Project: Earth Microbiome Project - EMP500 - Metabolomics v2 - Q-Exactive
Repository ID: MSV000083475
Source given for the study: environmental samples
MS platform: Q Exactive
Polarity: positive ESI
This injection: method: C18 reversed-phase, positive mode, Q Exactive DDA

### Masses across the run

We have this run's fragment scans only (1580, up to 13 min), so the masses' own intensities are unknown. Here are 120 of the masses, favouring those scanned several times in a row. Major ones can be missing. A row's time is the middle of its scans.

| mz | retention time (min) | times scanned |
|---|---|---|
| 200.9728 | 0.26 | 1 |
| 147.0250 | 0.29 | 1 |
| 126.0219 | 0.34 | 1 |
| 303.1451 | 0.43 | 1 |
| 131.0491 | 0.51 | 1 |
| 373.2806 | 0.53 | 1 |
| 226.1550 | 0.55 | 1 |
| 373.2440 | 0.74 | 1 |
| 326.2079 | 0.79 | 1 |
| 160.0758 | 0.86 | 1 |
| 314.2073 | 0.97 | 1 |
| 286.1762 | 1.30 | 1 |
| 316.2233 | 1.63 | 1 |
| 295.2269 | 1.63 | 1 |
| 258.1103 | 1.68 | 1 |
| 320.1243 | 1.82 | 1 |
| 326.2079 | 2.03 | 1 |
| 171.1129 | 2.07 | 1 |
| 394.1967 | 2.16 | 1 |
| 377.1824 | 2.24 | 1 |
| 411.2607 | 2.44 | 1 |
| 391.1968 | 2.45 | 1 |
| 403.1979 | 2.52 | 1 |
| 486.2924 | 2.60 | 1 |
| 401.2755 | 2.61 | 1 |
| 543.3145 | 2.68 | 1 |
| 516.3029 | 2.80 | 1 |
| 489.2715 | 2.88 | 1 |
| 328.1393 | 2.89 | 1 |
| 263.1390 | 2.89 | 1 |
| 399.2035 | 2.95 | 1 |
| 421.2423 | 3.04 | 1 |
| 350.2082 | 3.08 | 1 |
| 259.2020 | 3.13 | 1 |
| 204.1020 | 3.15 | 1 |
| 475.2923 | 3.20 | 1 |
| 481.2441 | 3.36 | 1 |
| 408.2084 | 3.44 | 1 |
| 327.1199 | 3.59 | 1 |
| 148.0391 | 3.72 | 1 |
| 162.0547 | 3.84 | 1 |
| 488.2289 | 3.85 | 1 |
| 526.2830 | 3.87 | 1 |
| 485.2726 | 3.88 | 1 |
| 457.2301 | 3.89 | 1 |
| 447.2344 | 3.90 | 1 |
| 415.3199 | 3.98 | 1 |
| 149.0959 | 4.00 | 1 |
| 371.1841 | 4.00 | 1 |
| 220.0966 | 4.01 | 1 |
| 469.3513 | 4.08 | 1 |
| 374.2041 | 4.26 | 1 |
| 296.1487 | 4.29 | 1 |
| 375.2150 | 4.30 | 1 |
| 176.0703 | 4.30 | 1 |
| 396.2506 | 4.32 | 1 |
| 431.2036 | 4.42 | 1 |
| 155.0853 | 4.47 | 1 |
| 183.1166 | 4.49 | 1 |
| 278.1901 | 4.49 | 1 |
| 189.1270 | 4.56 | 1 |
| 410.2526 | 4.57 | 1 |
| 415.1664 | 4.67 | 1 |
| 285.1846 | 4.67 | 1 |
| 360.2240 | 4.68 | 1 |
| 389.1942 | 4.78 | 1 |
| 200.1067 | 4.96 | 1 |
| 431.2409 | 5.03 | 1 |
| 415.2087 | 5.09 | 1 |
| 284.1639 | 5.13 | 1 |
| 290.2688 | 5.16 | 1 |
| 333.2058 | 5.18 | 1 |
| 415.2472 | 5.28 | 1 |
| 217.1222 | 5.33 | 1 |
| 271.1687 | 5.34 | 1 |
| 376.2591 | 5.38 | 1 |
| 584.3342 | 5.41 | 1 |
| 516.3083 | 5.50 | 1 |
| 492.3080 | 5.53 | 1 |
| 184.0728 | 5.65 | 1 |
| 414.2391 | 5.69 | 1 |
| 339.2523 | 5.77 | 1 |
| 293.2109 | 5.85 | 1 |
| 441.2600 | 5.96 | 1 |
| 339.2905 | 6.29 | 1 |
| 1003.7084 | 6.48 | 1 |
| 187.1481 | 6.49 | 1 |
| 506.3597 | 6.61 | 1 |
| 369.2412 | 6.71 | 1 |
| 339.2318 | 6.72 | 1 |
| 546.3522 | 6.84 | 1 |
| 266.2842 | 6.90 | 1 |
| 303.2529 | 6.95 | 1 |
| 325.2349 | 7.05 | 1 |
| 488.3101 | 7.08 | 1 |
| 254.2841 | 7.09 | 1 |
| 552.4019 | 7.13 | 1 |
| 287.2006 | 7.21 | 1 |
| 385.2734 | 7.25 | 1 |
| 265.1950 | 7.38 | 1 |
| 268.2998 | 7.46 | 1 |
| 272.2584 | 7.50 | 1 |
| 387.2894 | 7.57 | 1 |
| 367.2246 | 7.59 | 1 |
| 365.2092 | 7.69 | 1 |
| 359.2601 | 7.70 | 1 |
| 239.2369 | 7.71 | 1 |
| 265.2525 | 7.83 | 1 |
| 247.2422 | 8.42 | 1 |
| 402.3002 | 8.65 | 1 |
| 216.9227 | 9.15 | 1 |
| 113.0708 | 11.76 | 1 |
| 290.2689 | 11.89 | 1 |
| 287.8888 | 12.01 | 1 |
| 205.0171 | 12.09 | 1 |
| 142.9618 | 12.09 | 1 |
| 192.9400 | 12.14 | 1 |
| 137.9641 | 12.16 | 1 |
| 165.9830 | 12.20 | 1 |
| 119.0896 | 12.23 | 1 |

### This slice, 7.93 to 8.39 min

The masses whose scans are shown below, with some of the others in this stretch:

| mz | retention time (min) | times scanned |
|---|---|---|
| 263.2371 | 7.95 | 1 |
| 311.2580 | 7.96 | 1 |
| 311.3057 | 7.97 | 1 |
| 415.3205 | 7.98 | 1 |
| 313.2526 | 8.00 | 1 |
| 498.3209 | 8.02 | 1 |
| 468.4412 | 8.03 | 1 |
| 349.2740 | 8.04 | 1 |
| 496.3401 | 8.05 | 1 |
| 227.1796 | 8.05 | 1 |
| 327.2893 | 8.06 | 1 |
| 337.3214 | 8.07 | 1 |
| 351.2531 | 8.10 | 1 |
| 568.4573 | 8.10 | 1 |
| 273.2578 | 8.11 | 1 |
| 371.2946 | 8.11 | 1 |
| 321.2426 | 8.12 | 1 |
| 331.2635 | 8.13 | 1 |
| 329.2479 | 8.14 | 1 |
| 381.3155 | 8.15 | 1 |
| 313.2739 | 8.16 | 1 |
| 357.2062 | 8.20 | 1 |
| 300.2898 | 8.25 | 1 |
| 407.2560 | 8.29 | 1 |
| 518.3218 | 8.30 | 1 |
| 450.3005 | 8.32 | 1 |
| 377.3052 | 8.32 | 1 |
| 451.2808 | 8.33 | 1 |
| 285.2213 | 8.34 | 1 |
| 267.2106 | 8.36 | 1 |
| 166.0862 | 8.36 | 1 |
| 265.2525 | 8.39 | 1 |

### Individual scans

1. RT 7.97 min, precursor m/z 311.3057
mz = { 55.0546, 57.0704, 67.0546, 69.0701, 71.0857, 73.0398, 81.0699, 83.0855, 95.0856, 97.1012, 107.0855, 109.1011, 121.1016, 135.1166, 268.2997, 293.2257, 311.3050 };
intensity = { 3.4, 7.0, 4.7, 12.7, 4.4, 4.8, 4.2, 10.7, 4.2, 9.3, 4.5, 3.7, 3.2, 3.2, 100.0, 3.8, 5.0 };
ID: Ion C19H39N2O+, likely [M+H]+ of C19H38N2O; structure open. (p = 0.86).
Possible structures for C19H38N2O [M+H]+ (probability):
[(Z)-octadec-9-enyl]urea, CCCCCCCCC=CCCCCCCCCNC(N)=O 0.52
not listed 0.48
Assigned peaks:
57.0704: C4H9+
67.0546: C5H7+
69.0701: C5H9+
71.0857: C5H11+
73.0398: C2H5N2O+
81.0699: C6H9+
83.0855: C6H11+
95.0856: C7H11+
97.1012: C7H13+
107.0855: C8H11+
268.2997: C18H38N+ (HNCO lost)
311.3050: C19H39N2O+ (precursor)

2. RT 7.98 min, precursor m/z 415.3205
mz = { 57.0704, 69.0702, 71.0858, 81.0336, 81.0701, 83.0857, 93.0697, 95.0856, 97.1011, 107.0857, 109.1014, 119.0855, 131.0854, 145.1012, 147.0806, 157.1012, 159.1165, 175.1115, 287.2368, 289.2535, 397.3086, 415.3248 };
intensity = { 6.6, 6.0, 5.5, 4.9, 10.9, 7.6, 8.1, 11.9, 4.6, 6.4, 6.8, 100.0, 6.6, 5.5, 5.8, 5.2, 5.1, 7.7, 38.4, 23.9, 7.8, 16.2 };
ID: Ion formula C27H43O3+; adduct and structure open. (p = 0.97).
Assigned peaks:
57.0704: C4H9+
69.0702: C5H9+
71.0858: C5H11+
81.0336: C5H5O+
81.0701: C6H9+
83.0857: C6H11+
93.0697: C7H9+
95.0856: C7H11+
97.1011: C7H13+
107.0857: C8H11+
109.1014: C8H13+
119.0855: C9H11+
131.0854: C10H11+
145.1012: C11H13+
147.0806: C10H11O+
157.1012: C12H13+
159.1165: C12H15+
175.1115: C12H15O+
287.2368: C20H31O+
289.2535: C20H33O+
397.3086: C27H41O2+ (H2O lost)
415.3248: C27H43O3+ (precursor)

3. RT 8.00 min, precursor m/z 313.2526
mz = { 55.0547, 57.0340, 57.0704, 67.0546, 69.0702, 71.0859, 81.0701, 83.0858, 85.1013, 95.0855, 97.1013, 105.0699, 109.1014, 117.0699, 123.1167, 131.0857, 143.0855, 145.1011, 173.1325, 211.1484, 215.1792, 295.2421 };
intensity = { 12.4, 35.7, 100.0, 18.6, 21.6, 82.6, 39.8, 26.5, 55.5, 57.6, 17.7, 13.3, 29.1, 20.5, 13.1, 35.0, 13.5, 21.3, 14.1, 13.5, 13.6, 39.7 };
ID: Tentative composition C22H33O+. (p = 0.90).
Assigned peaks:
55.0547: C4H7+
57.0340: C3H5O+
57.0704: C4H9+
67.0546: C5H7+
69.0702: C5H9+
71.0859: C5H11+
81.0701: C6H9+
83.0858: C6H11+
85.1013: C6H13+
95.0855: C7H11+
97.1013: C7H13+
105.0699: C8H9+
109.1014: C8H13+
117.0699: C9H9+
123.1167: C9H15+
131.0857: C10H11+
143.0855: C11H11+
145.1011: C11H13+
173.1325: C13H17+
211.1484: C16H19+
215.1792: C16H23+ (C6H10O lost)
295.2421: C22H31+ (H2O lost)

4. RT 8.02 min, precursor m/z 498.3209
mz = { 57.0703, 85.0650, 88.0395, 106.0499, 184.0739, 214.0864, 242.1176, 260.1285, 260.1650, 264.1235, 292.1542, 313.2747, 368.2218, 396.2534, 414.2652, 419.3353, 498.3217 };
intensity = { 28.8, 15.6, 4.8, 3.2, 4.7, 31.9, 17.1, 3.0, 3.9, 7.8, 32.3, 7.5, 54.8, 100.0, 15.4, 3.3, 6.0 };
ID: Tentative composition C30H44NO5+. (p = 0.65).
Assigned peaks:
57.0703: C4H9+
85.0650: C5H9O+
88.0395: C3H6NO2+
214.0864: C13H12NO2+
242.1176: C15H16NO2+
264.1235: C14H18NO4+
292.1542: C16H22NO4+
313.2747: C19H37O3+
368.2218: C23H30NO3+
396.2534: C25H34NO3+
414.2652: C25H36NO4+ (C5H8O lost)
498.3217: C30H44NO5+ (precursor)

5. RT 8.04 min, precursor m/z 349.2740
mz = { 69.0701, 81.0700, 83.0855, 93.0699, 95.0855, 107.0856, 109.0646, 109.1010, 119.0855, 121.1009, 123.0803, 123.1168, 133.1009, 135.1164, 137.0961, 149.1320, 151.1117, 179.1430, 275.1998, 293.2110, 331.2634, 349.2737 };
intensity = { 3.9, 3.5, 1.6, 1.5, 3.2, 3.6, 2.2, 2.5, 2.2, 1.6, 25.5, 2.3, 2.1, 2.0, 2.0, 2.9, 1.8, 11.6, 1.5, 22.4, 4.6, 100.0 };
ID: Ion formula C22H37O3+; adduct and structure open. (p = 0.99).
Assigned peaks:
69.0701: C5H9+
81.0700: C6H9+
83.0855: C6H11+
93.0699: C7H9+
95.0855: C7H11+
107.0856: C8H11+
109.0646: C7H9O+
109.1010: C8H13+
119.0855: C9H11+
121.1009: C9H13+
123.0803: C8H11O+
123.1168: C9H15+
133.1009: C10H13+
135.1164: C10H15+
137.0961: C9H13O+
149.1320: C11H17+
151.1117: C10H15O+
179.1430: C12H19O+
275.1998: C18H27O2+ (C4H10O lost)
293.2110: C18H29O3+ (C4H8 lost)
331.2634: C22H35O2+ (H2O lost)
349.2737: C22H37O3+ (precursor)

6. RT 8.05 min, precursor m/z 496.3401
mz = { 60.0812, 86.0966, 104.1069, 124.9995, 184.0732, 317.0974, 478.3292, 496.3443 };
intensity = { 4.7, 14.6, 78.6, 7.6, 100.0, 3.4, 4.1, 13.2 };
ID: Level 3: LPC 16:0 | C24H50NO7P | [M+H]+.
Assigned peaks:
60.0812: C3H10N+
86.0966: C5H12N+
104.1069: C5H14NO+
124.9995: C2H6O4P+
184.0732: C5H15NO4P+
478.3292: C24H49NO6P+ (H2O lost)
496.3443: C24H51NO7P+ (precursor)

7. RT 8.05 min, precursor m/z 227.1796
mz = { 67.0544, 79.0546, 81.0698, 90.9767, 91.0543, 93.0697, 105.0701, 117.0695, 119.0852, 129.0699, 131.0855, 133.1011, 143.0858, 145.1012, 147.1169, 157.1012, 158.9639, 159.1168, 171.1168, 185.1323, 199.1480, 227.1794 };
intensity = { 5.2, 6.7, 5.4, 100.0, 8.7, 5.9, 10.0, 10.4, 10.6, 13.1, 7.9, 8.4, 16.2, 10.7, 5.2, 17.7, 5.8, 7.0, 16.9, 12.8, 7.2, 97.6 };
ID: Ion formula C17H23+; adduct and structure open. (p = 1.00).
Possible structures for C17H24O [M+H-H2O]+ (probability):
1,1,4a,6-tetramethyl-3,4,9,9a-tetrahydro-2H-fluoren-9-ol, Cc1ccc2c(c1)C1(C)CCCC(C)(C)C1C2O 0.26
1,4a,7-trimethyl-2,3,4,9,10,10a-hexahydrophenanthren-1-ol, Cc1ccc2c(c1)CCC1C(C)(O)CCCC21C 0.08
1,4a,6-trimethyl-2,3,4,9,10,10a-hexahydrophenanthren-1-ol, Cc1ccc2c(c1)C1(C)CCCC(C)(O)C1CC2 0.04
1,1,4a,9-tetramethyl-2,3,4,9a-tetrahydrofluoren-9-ol, CC1(C)CCCC2(C)c3ccccc3C(C)(O)C12 0.03
not listed 0.59
Assigned peaks:
67.0544: C5H7+
79.0546: C6H7+
81.0698: C6H9+
91.0543: C7H7+
93.0697: C7H9+
105.0701: C8H9+
117.0695: C9H9+
119.0852: C9H11+
129.0699: C10H9+ (C7H14 lost)
131.0855: C10H11+ (C7H12 lost)
133.1011: C10H13+ (C7H10 lost)
143.0858: C11H11+ (C6H12 lost)
145.1012: C11H13+ (C6H10 lost)
147.1169: C11H15+ (C6H8 lost)
157.1012: C12H13+ (C5H10 lost)
159.1168: C12H15+ (C5H8 lost)
171.1168: C13H15+ (C4H8 lost)
185.1323: C14H17+ (C3H6 lost)
199.1480: C15H19+ (C2H4 lost)
227.1794: C17H23+ (precursor)

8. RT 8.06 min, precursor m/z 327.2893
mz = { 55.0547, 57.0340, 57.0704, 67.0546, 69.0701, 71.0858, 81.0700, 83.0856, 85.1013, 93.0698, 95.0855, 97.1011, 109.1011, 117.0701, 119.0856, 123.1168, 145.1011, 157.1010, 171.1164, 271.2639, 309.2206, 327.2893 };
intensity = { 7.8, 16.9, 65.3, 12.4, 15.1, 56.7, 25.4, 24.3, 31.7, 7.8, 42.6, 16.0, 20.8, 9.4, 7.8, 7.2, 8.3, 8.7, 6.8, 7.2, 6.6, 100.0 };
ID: Ion formula C20H39O3+; adduct and structure open. (p = 1.00). Likely class: Glycerolipids.
Assigned peaks:
55.0547: C4H7+
57.0340: C3H5O+
57.0704: C4H9+
67.0546: C5H7+
69.0701: C5H9+
71.0858: C5H11+
81.0700: C6H9+
83.0856: C6H11+
85.1013: C6H13+
93.0698: C7H9+
95.0855: C7H11+
97.1011: C7H13+
109.1011: C8H13+
117.0701: C9H9+
119.0856: C9H11+
123.1168: C9H15+
145.1011: C11H13+
271.2639: C17H35O2+ (C3H4O lost)
327.2893: C20H39O3+ (precursor)

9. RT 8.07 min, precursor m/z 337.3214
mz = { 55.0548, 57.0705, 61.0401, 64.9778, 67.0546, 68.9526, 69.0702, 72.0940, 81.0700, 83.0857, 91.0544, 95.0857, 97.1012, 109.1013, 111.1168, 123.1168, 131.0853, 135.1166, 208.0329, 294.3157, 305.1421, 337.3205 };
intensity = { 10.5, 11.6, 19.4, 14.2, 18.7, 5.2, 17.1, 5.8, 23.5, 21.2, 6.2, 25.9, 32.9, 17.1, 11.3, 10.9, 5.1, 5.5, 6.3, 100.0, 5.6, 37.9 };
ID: Tentative composition C21H41N2O+. (p = 0.74).
Assigned peaks:
55.0548: C4H7+
57.0705: C4H9+
67.0546: C5H7+
69.0702: C5H9+
81.0700: C6H9+
83.0857: C6H11+
91.0544: C7H7+
95.0857: C7H11+
97.1012: C7H13+
109.1013: C8H13+
111.1168: C8H15+
123.1168: C9H15+
131.0853: C10H11+
135.1166: C10H15+
294.3157: C20H40N+ (HNCO lost)
337.3205: C21H41N2O+ (precursor)

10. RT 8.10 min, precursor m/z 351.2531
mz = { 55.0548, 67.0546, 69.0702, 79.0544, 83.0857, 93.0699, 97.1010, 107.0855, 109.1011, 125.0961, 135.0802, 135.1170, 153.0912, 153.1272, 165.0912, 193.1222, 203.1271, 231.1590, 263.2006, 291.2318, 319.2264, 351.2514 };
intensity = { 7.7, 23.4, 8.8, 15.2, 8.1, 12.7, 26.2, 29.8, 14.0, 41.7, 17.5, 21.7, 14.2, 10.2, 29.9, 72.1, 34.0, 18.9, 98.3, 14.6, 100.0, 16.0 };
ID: Ion formula C21H35O4+; adduct and structure open. (p = 0.97).
Assigned peaks:
55.0548: C4H7+
67.0546: C5H7+
69.0702: C5H9+
79.0544: C6H7+
83.0857: C6H11+
93.0699: C7H9+
97.1010: C7H13+
107.0855: C8H11+
109.1011: C8H13+
125.0961: C8H13O+
135.0802: C9H11O+
135.1170: C10H15+
153.0912: C9H13O2+
153.1272: C10H17O+
165.0912: C10H13O2+
193.1222: C12H17O2+
203.1271: C10H19O4+
231.1590: C12H23O4+
263.2006: C17H27O2+ (C4H8O2 lost)
291.2318: C19H31O2+ (C2H4O2 lost)
319.2264: C20H31O3+ (CH4O lost)
351.2514: C21H35O4+ (precursor)

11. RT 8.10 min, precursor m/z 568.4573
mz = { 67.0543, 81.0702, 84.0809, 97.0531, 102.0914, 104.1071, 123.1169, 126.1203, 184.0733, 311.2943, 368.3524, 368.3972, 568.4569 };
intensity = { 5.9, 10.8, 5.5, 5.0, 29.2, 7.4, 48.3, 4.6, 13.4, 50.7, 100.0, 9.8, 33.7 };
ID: Ion formula C33H62NO6+; adduct and structure open. (p = 0.99). Likely class: Fatty Acyls.
Assigned peaks:
67.0543: C5H7+
81.0702: C6H9+
84.0809: C5H10N+
102.0914: C5H12NO+
104.1071: C5H14NO+
123.1169: C9H15+
311.2943: C20H39O2+
368.3524: C23H46NO2+
568.4569: C33H62NO6+ (precursor)

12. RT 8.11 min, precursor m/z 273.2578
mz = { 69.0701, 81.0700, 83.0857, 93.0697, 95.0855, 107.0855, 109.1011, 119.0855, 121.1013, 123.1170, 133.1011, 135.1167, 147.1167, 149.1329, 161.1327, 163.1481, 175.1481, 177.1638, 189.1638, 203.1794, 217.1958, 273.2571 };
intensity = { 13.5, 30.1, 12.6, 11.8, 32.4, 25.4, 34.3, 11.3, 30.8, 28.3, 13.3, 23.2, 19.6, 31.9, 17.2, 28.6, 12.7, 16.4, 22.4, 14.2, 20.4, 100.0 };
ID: Ion formula C20H33+; adduct and structure open. (p = 1.00).
Assigned peaks:
69.0701: C5H9+
81.0700: C6H9+
83.0857: C6H11+
93.0697: C7H9+
95.0855: C7H11+
107.0855: C8H11+
109.1011: C8H13+
119.0855: C9H11+
121.1013: C9H13+
123.1170: C9H15+
133.1011: C10H13+
135.1167: C10H15+
147.1167: C11H15+
149.1329: C11H17+
161.1327: C12H17+
163.1481: C12H19+
175.1481: C13H19+ (C7H14 lost)
177.1638: C13H21+ (C7H12 lost)
189.1638: C14H21+ (C6H12 lost)
203.1794: C15H23+ (C5H10 lost)
217.1958: C16H25+ (C4H8 lost)
273.2571: C20H33+ (precursor)

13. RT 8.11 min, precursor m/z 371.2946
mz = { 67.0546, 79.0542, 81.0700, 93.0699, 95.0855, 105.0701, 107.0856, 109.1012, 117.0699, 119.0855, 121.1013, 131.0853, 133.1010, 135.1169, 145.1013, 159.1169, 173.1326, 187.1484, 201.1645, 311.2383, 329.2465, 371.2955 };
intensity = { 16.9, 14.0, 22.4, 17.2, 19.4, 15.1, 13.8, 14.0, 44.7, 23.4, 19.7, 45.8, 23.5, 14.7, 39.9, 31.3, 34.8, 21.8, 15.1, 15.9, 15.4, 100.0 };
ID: Ion formula C25H39O2+; adduct and structure open. (p = 0.99).
Assigned peaks:
67.0546: C5H7+
79.0542: C6H7+
81.0700: C6H9+
93.0699: C7H9+
95.0855: C7H11+
105.0701: C8H9+
107.0856: C8H11+
109.1012: C8H13+
117.0699: C9H9+
119.0855: C9H11+
121.1013: C9H13+
131.0853: C10H11+
133.1010: C10H13+
135.1169: C10H15+
145.1013: C11H13+
159.1169: C12H15+
173.1326: C13H17+
187.1484: C14H19+
201.1645: C15H21+
329.2465: C22H33O2+ (C3H6 lost)
371.2955: C25H39O2+ (precursor)

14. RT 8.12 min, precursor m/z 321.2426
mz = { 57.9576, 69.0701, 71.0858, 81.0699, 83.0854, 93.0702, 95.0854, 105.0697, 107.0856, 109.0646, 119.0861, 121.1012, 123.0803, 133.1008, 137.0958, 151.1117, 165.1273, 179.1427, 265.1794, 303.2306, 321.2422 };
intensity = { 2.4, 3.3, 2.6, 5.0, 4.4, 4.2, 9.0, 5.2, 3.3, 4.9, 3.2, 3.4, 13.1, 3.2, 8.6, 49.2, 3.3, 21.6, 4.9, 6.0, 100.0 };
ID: Ion formula C20H33O3+; adduct and structure open. (p = 1.00).
Assigned peaks:
69.0701: C5H9+
71.0858: C5H11+
81.0699: C6H9+
83.0854: C6H11+
93.0702: C7H9+
95.0854: C7H11+
105.0697: C8H9+
107.0856: C8H11+
109.0646: C7H9O+
119.0861: C9H11+
121.1012: C9H13+
123.0803: C8H11O+
133.1008: C10H13+
137.0958: C9H13O+
151.1117: C10H15O+
165.1273: C11H17O+
179.1427: C12H19O+
265.1794: C16H25O3+ (C4H8 lost)
321.2422: C20H33O3+ (precursor)

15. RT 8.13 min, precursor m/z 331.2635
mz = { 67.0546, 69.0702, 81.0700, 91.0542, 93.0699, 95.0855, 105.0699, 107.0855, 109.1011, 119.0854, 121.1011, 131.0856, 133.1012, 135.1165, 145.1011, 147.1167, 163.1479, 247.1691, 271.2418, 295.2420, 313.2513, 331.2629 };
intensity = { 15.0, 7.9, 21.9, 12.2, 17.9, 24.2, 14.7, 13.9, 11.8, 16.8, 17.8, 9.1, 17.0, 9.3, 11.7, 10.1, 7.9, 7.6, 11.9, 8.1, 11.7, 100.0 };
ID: Ion formula C22H35O2+; adduct and structure open. (p = 1.00). Likely class: Fatty Acyls.
Assigned peaks:
67.0546: C5H7+
69.0702: C5H9+
81.0700: C6H9+
91.0542: C7H7+
93.0699: C7H9+
95.0855: C7H11+
105.0699: C8H9+
107.0855: C8H11+
109.1011: C8H13+
119.0854: C9H11+
121.1011: C9H13+
131.0856: C10H11+
133.1012: C10H13+
135.1165: C10H15+
145.1011: C11H13+
147.1167: C11H15+
163.1479: C12H19+
247.1691: C16H23O2+ (C6H12 lost)
271.2418: C20H31+ (C2H4O2 lost)
295.2420: C22H31+ (2 H2O lost)
313.2513: C22H33O+ (H2O lost)
331.2629: C22H35O2+ (precursor)

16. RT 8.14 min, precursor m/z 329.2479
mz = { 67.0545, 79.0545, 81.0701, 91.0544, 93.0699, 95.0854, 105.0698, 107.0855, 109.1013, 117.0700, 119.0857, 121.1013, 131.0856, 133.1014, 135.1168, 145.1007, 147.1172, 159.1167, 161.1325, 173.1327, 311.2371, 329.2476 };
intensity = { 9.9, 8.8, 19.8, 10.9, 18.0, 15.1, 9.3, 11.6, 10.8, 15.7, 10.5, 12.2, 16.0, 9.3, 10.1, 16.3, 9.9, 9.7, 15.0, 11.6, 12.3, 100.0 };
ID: Ion formula C22H33O2+; adduct and structure open. (p = 1.00).
Assigned peaks:
67.0545: C5H7+
79.0545: C6H7+
81.0701: C6H9+
91.0544: C7H7+
93.0699: C7H9+
95.0854: C7H11+
105.0698: C8H9+
107.0855: C8H11+
109.1013: C8H13+
117.0700: C9H9+
119.0857: C9H11+
121.1013: C9H13+
131.0856: C10H11+
133.1014: C10H13+
135.1168: C10H15+
145.1007: C11H13+
147.1172: C11H15+
159.1167: C12H15+
161.1325: C12H17+
173.1327: C13H17+
311.2371: C22H31O+ (H2O lost)
329.2476: C22H33O2+ (precursor)

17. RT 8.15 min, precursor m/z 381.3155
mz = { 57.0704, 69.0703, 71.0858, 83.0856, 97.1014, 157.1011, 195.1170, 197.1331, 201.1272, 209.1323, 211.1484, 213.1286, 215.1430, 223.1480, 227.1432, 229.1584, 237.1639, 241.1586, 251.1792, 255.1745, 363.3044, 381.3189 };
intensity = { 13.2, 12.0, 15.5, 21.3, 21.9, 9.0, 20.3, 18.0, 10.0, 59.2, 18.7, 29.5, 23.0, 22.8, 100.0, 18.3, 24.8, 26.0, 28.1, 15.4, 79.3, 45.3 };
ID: Ion formula C27H41O+; adduct and structure open. (p = 0.99).
Assigned peaks:
57.0704: C4H9+
69.0703: C5H9+
71.0858: C5H11+
83.0856: C6H11+
97.1014: C7H13+
157.1011: C12H13+
195.1170: C15H15+
197.1331: C15H17+
201.1272: C14H17O+
209.1323: C16H17+
211.1484: C16H19+
215.1430: C15H19O+
223.1480: C17H19+
227.1432: C16H19O+
229.1584: C16H21O+
237.1639: C18H21+
241.1586: C17H21O+
251.1792: C19H23+
255.1745: C18H23O+
363.3044: C27H39+ (H2O lost)
381.3189: C27H41O+ (precursor)

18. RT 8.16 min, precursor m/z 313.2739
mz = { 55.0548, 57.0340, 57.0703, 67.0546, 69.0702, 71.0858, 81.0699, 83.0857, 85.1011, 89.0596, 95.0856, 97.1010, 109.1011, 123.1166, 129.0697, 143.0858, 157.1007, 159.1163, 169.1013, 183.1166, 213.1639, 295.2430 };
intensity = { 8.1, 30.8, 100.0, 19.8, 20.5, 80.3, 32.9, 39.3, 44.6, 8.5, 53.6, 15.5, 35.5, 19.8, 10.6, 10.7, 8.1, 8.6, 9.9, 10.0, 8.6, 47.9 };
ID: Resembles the [M+H-H2O]+ spectrum of MG 12:0 (m/z 257.2111); the precursor differs by +C4H8. Ion formula C19H37O3+. Suggests C4H8 more (longer chain). The link is tentative.
Assigned peaks:
55.0548: C4H7+
57.0340: C3H5O+
57.0703: C4H9+
67.0546: C5H7+
69.0702: C5H9+
71.0858: C5H11+
81.0699: C6H9+
83.0857: C6H11+
85.1011: C6H13+
95.0856: C7H11+
97.1010: C7H13+
109.1011: C8H13+
123.1166: C9H15+
159.1163: C12H15+

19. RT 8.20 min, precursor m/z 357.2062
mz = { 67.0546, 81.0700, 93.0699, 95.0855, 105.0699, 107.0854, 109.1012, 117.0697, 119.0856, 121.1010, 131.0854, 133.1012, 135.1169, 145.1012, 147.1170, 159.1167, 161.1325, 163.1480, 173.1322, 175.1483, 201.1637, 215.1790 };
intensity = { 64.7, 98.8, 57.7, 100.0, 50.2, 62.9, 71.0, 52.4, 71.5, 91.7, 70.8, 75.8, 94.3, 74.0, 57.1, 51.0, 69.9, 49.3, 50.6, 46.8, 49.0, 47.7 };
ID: Formula C22H28O4 ([M+H]+), rings plus double bonds: 9. No structure assigned.
Assigned peaks:
67.0546: C5H7+
81.0700: C6H9+
93.0699: C7H9+
95.0855: C7H11+
105.0699: C8H9+
107.0854: C8H11+
109.1012: C8H13+
117.0697: C9H9+
119.0856: C9H11+
121.1010: C9H13+
131.0854: C10H11+
133.1012: C10H13+
135.1169: C10H15+
145.1012: C11H13+
147.1170: C11H15+
159.1167: C12H15+
161.1325: C12H17+
163.1480: C12H19+
173.1322: C13H17+
175.1483: C13H19+
201.1637: C15H21+
215.1790: C16H23+

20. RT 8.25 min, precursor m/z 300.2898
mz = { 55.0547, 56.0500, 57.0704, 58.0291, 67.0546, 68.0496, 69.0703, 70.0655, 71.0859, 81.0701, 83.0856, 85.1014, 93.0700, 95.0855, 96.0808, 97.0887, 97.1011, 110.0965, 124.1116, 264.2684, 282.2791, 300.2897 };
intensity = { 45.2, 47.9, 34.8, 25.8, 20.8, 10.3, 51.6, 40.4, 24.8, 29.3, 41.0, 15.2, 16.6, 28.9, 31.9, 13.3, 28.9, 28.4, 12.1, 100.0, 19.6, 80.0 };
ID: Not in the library, but it fragments like SPB 17:1;O2 offset by +14.0157 = +CH2. So [M+H]+ of C18H37NO2. Suggests one more CH2 (methylated form or homolog). The formula is firmer than the structure.
Assigned peaks:
55.0547: C4H7+
56.0500: C3H6N+
57.0704: C4H9+
58.0291: C2H4NO+
67.0546: C5H7+
68.0496: C4H6N+
69.0703: C5H9+
70.0655: C4H8N+
71.0859: C5H11+
81.0701: C6H9+
83.0856: C6H11+
85.1014: C6H13+
93.0700: C7H9+
95.0855: C7H11+
96.0808: C6H10N+
97.1011: C7H13+
110.0965: C7H12N+
124.1116: C8H14N+
264.2684: C18H34N+ (2 H2O lost)
282.2791: C18H36NO+ (H2O lost)
300.2897: C18H38NO2+ (precursor)

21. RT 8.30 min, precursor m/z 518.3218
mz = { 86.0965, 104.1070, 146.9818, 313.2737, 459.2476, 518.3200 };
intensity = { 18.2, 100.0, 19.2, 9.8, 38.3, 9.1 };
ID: C24H50NO7P, seen as [M+Na]+: LPC 16:0. Compound class: lysophosphatidylcholine.
Assigned peaks:
86.0965: C5H12N+
104.1070: C5H14NO+
146.9818: C2H5NaO4P+
313.2737: C19H37O3+
459.2476: C21H41NaO7P+ (C3H9N lost)
518.3200: C24H50NNaO7P+ (precursor)

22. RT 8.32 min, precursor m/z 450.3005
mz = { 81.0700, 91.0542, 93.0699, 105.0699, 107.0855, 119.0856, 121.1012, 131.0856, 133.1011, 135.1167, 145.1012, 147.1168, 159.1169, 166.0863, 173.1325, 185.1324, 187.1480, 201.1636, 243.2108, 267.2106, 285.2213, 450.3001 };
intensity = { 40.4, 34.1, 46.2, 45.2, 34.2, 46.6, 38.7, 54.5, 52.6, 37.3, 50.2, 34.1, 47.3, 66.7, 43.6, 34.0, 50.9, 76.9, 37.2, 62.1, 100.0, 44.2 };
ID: Ion formula C29H40NO3+; adduct and structure open. (p = 0.94).
Assigned peaks:
81.0700: C6H9+
91.0542: C7H7+
93.0699: C7H9+
105.0699: C8H9+
107.0855: C8H11+
119.0856: C9H11+
121.1012: C9H13+
131.0856: C10H11+
133.1011: C10H13+
135.1167: C10H15+
145.1012: C11H13+
147.1168: C11H15+
159.1169: C12H15+
166.0863: C9H12NO2+
173.1325: C13H17+
185.1324: C14H17+
187.1480: C14H19+
201.1636: C15H21+
243.2108: C18H27+
267.2106: C20H27+
285.2213: C20H29O+
450.3001: C29H40NO3+ (precursor)

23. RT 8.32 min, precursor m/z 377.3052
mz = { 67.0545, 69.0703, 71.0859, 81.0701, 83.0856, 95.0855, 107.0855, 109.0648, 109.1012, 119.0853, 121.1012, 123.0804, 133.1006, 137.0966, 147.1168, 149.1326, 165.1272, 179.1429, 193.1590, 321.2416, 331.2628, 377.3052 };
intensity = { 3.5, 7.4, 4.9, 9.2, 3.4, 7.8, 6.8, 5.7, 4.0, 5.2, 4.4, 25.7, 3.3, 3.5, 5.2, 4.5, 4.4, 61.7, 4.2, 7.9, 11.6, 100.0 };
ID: Ion C24H41O3+, likely [M+H]+ of C24H40O3; structure open. (p = 0.86). Likely class: Fatty Acyls.
Possible structures for C24H40O3 [M+H]+ (probability):
CCCCCc1oc(C=CCCCCCCCCC(=O)OCC)c(C)c1C (in silico) 0.16
not listed 0.84
Assigned peaks:
67.0545: C5H7+
69.0703: C5H9+
71.0859: C5H11+
81.0701: C6H9+
83.0856: C6H11+
95.0855: C7H11+
107.0855: C8H11+
109.0648: C7H9O+
109.1012: C8H13+
119.0853: C9H11+
121.1012: C9H13+
123.0804: C8H11O+
133.1006: C10H13+
137.0966: C9H13O+
147.1168: C11H15+
149.1326: C11H17+
165.1272: C11H17O+
179.1429: C12H19O+
193.1590: C13H21O+
321.2416: C20H33O3+ (C4H8 lost)
331.2628: C22H35O2+ (C2H6O lost)
377.3052: C24H41O3+ (precursor)

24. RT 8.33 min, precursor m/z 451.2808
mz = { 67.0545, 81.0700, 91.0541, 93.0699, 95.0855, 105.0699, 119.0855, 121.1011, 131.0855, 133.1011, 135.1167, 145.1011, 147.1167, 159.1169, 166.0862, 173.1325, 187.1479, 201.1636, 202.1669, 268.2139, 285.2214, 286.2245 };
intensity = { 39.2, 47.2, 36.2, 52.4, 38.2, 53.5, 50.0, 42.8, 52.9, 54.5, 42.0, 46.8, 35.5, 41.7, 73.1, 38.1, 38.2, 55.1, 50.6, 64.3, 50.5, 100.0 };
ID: Tentative composition C27H40NaO4+. This ion alone may not settle the call. (p = 0.65).
Assigned peaks:
67.0545: C5H7+
81.0700: C6H9+
91.0541: C7H7+
93.0699: C7H9+
95.0855: C7H11+
105.0699: C8H9+
119.0855: C9H11+
121.1011: C9H13+
131.0855: C10H11+
133.1011: C10H13+
135.1167: C10H15+
145.1011: C11H13+
147.1167: C11H15+
159.1169: C12H15+
173.1325: C13H17+
187.1479: C14H19+
201.1636: C15H21+
285.2214: C20H29O+

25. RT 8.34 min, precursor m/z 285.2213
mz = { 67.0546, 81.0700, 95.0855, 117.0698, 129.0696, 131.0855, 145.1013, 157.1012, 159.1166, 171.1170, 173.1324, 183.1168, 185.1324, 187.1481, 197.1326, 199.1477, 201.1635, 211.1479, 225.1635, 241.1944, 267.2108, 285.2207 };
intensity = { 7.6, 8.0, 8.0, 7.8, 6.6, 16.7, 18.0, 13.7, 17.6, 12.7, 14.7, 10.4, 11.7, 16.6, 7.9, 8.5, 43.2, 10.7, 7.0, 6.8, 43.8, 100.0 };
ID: Ion formula C20H29O+; adduct and structure open. (p = 1.00). Likely class: Fatty Acyls.
Assigned peaks:
67.0546: C5H7+
81.0700: C6H9+
95.0855: C7H11+
117.0698: C9H9+
129.0696: C10H9+
131.0855: C10H11+
145.1013: C11H13+
157.1012: C12H13+
159.1166: C12H15+
171.1170: C13H15+
173.1324: C13H17+
183.1168: C14H15+
185.1324: C14H17+
187.1481: C14H19+ (C6H10O lost)
197.1326: C15H17+ (C5H12O lost)
199.1477: C15H19+ (C5H10O lost)
201.1635: C15H21+ (C5H8O lost)
211.1479: C16H19+ (C4H10O lost)
225.1635: C17H21+ (C3H8O lost)
241.1944: C18H25+ (C2H4O lost)
267.2108: C20H27+ (H2O lost)
285.2207: C20H29O+ (precursor)

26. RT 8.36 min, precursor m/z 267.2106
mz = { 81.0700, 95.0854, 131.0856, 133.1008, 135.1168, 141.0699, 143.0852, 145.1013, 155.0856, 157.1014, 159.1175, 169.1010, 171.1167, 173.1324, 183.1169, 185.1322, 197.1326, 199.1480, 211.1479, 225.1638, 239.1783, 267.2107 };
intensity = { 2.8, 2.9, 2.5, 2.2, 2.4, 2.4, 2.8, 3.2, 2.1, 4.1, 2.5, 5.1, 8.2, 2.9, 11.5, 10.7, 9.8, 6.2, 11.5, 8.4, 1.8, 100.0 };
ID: Ion formula C20H27+; adduct and structure open. (p = 1.00).
Assigned peaks:
81.0700: C6H9+
95.0854: C7H11+
131.0856: C10H11+
133.1008: C10H13+
135.1168: C10H15+
141.0699: C11H9+
143.0852: C11H11+
145.1013: C11H13+
155.0856: C12H11+
157.1014: C12H13+
159.1175: C12H15+
169.1010: C13H13+ (C7H14 lost)
171.1167: C13H15+ (C7H12 lost)
173.1324: C13H17+ (C7H10 lost)
183.1169: C14H15+ (C6H12 lost)
185.1322: C14H17+ (C6H10 lost)
197.1326: C15H17+ (C5H10 lost)
199.1480: C15H19+ (C5H8 lost)
211.1479: C16H19+ (C4H8 lost)
225.1638: C17H21+ (C3H6 lost)
267.2107: C20H27+ (precursor)

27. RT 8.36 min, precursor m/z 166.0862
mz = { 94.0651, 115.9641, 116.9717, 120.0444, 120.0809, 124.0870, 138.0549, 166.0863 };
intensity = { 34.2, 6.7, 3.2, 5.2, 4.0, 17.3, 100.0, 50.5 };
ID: Putatively benzocaine (C9H11NO2, [M+H]+): C(=O)(OCC)c1ccc(N)cc1 Ambiguous: Ethyl 3-aminobenzoate (CCOC(=O)c1cccc(N)c1) fits too. Compound class: Benzenoids > Benzene and substituted derivatives.
Assigned peaks:
94.0651: C6H8N+ (C3H4O2 lost)
120.0444: C7H6NO+ (C2H6O lost)
138.0549: C7H8NO2+ (C2H4 lost)
166.0863: C9H12NO2+ (precursor)

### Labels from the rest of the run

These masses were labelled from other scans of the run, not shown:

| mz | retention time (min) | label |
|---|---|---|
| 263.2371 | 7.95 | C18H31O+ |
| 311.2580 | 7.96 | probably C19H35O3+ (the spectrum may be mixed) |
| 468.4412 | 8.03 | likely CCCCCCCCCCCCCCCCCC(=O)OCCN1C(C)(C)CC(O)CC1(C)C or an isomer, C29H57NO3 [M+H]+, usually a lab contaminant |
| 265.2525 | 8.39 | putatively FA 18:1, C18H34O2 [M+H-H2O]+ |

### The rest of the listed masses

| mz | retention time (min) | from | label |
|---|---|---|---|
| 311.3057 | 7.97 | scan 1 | probably C19H38N2O [M+H]+ |
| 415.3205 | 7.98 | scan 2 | C27H43O3+ |
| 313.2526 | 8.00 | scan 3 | tentatively C22H33O+ |
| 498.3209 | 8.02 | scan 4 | tentatively C30H44NO5+ |
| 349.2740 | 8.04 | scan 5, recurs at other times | C22H37O3+ (perhaps background, or a peak's tail) |
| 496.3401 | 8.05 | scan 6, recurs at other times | LPC 16:0, C24H50NO7P [M+H]+ (perhaps background, or a peak's tail) |
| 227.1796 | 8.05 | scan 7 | C17H23+ |
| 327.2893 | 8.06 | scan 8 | C20H39O3+ |
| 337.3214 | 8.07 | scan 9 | tentatively C21H41N2O+ |
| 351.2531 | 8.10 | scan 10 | C21H35O4+ |
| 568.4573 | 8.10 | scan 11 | C33H62NO6+ |
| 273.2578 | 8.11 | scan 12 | C20H33+ |
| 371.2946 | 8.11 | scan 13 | C25H39O2+ |
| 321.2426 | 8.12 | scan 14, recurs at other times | C20H33O3+ (perhaps background, or a peak's tail) |
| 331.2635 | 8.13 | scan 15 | C22H35O2+ |
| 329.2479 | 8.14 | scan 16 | C22H33O2+ |
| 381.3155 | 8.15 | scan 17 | C27H41O+ |
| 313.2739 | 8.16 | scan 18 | C19H37O3+ |
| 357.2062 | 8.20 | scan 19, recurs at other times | probably C22H28O4 [M+H]+ (perhaps background, or a peak's tail) |
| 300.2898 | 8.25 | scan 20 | probably C18H37NO2 [M+H]+ |
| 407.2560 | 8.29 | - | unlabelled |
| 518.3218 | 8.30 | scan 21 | putatively LPC 16:0, C24H50NO7P [M+Na]+ |
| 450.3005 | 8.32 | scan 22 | C29H40NO3+ |
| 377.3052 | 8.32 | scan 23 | probably C24H40O3 [M+H]+ |
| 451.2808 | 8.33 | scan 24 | tentatively C27H40NaO4+ |
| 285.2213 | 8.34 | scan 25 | C20H29O+ |
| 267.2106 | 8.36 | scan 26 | C20H27+ |
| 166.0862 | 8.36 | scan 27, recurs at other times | putatively benzocaine or an isomer, C9H11NO2 [M+H]+ (perhaps background, or a peak's tail) |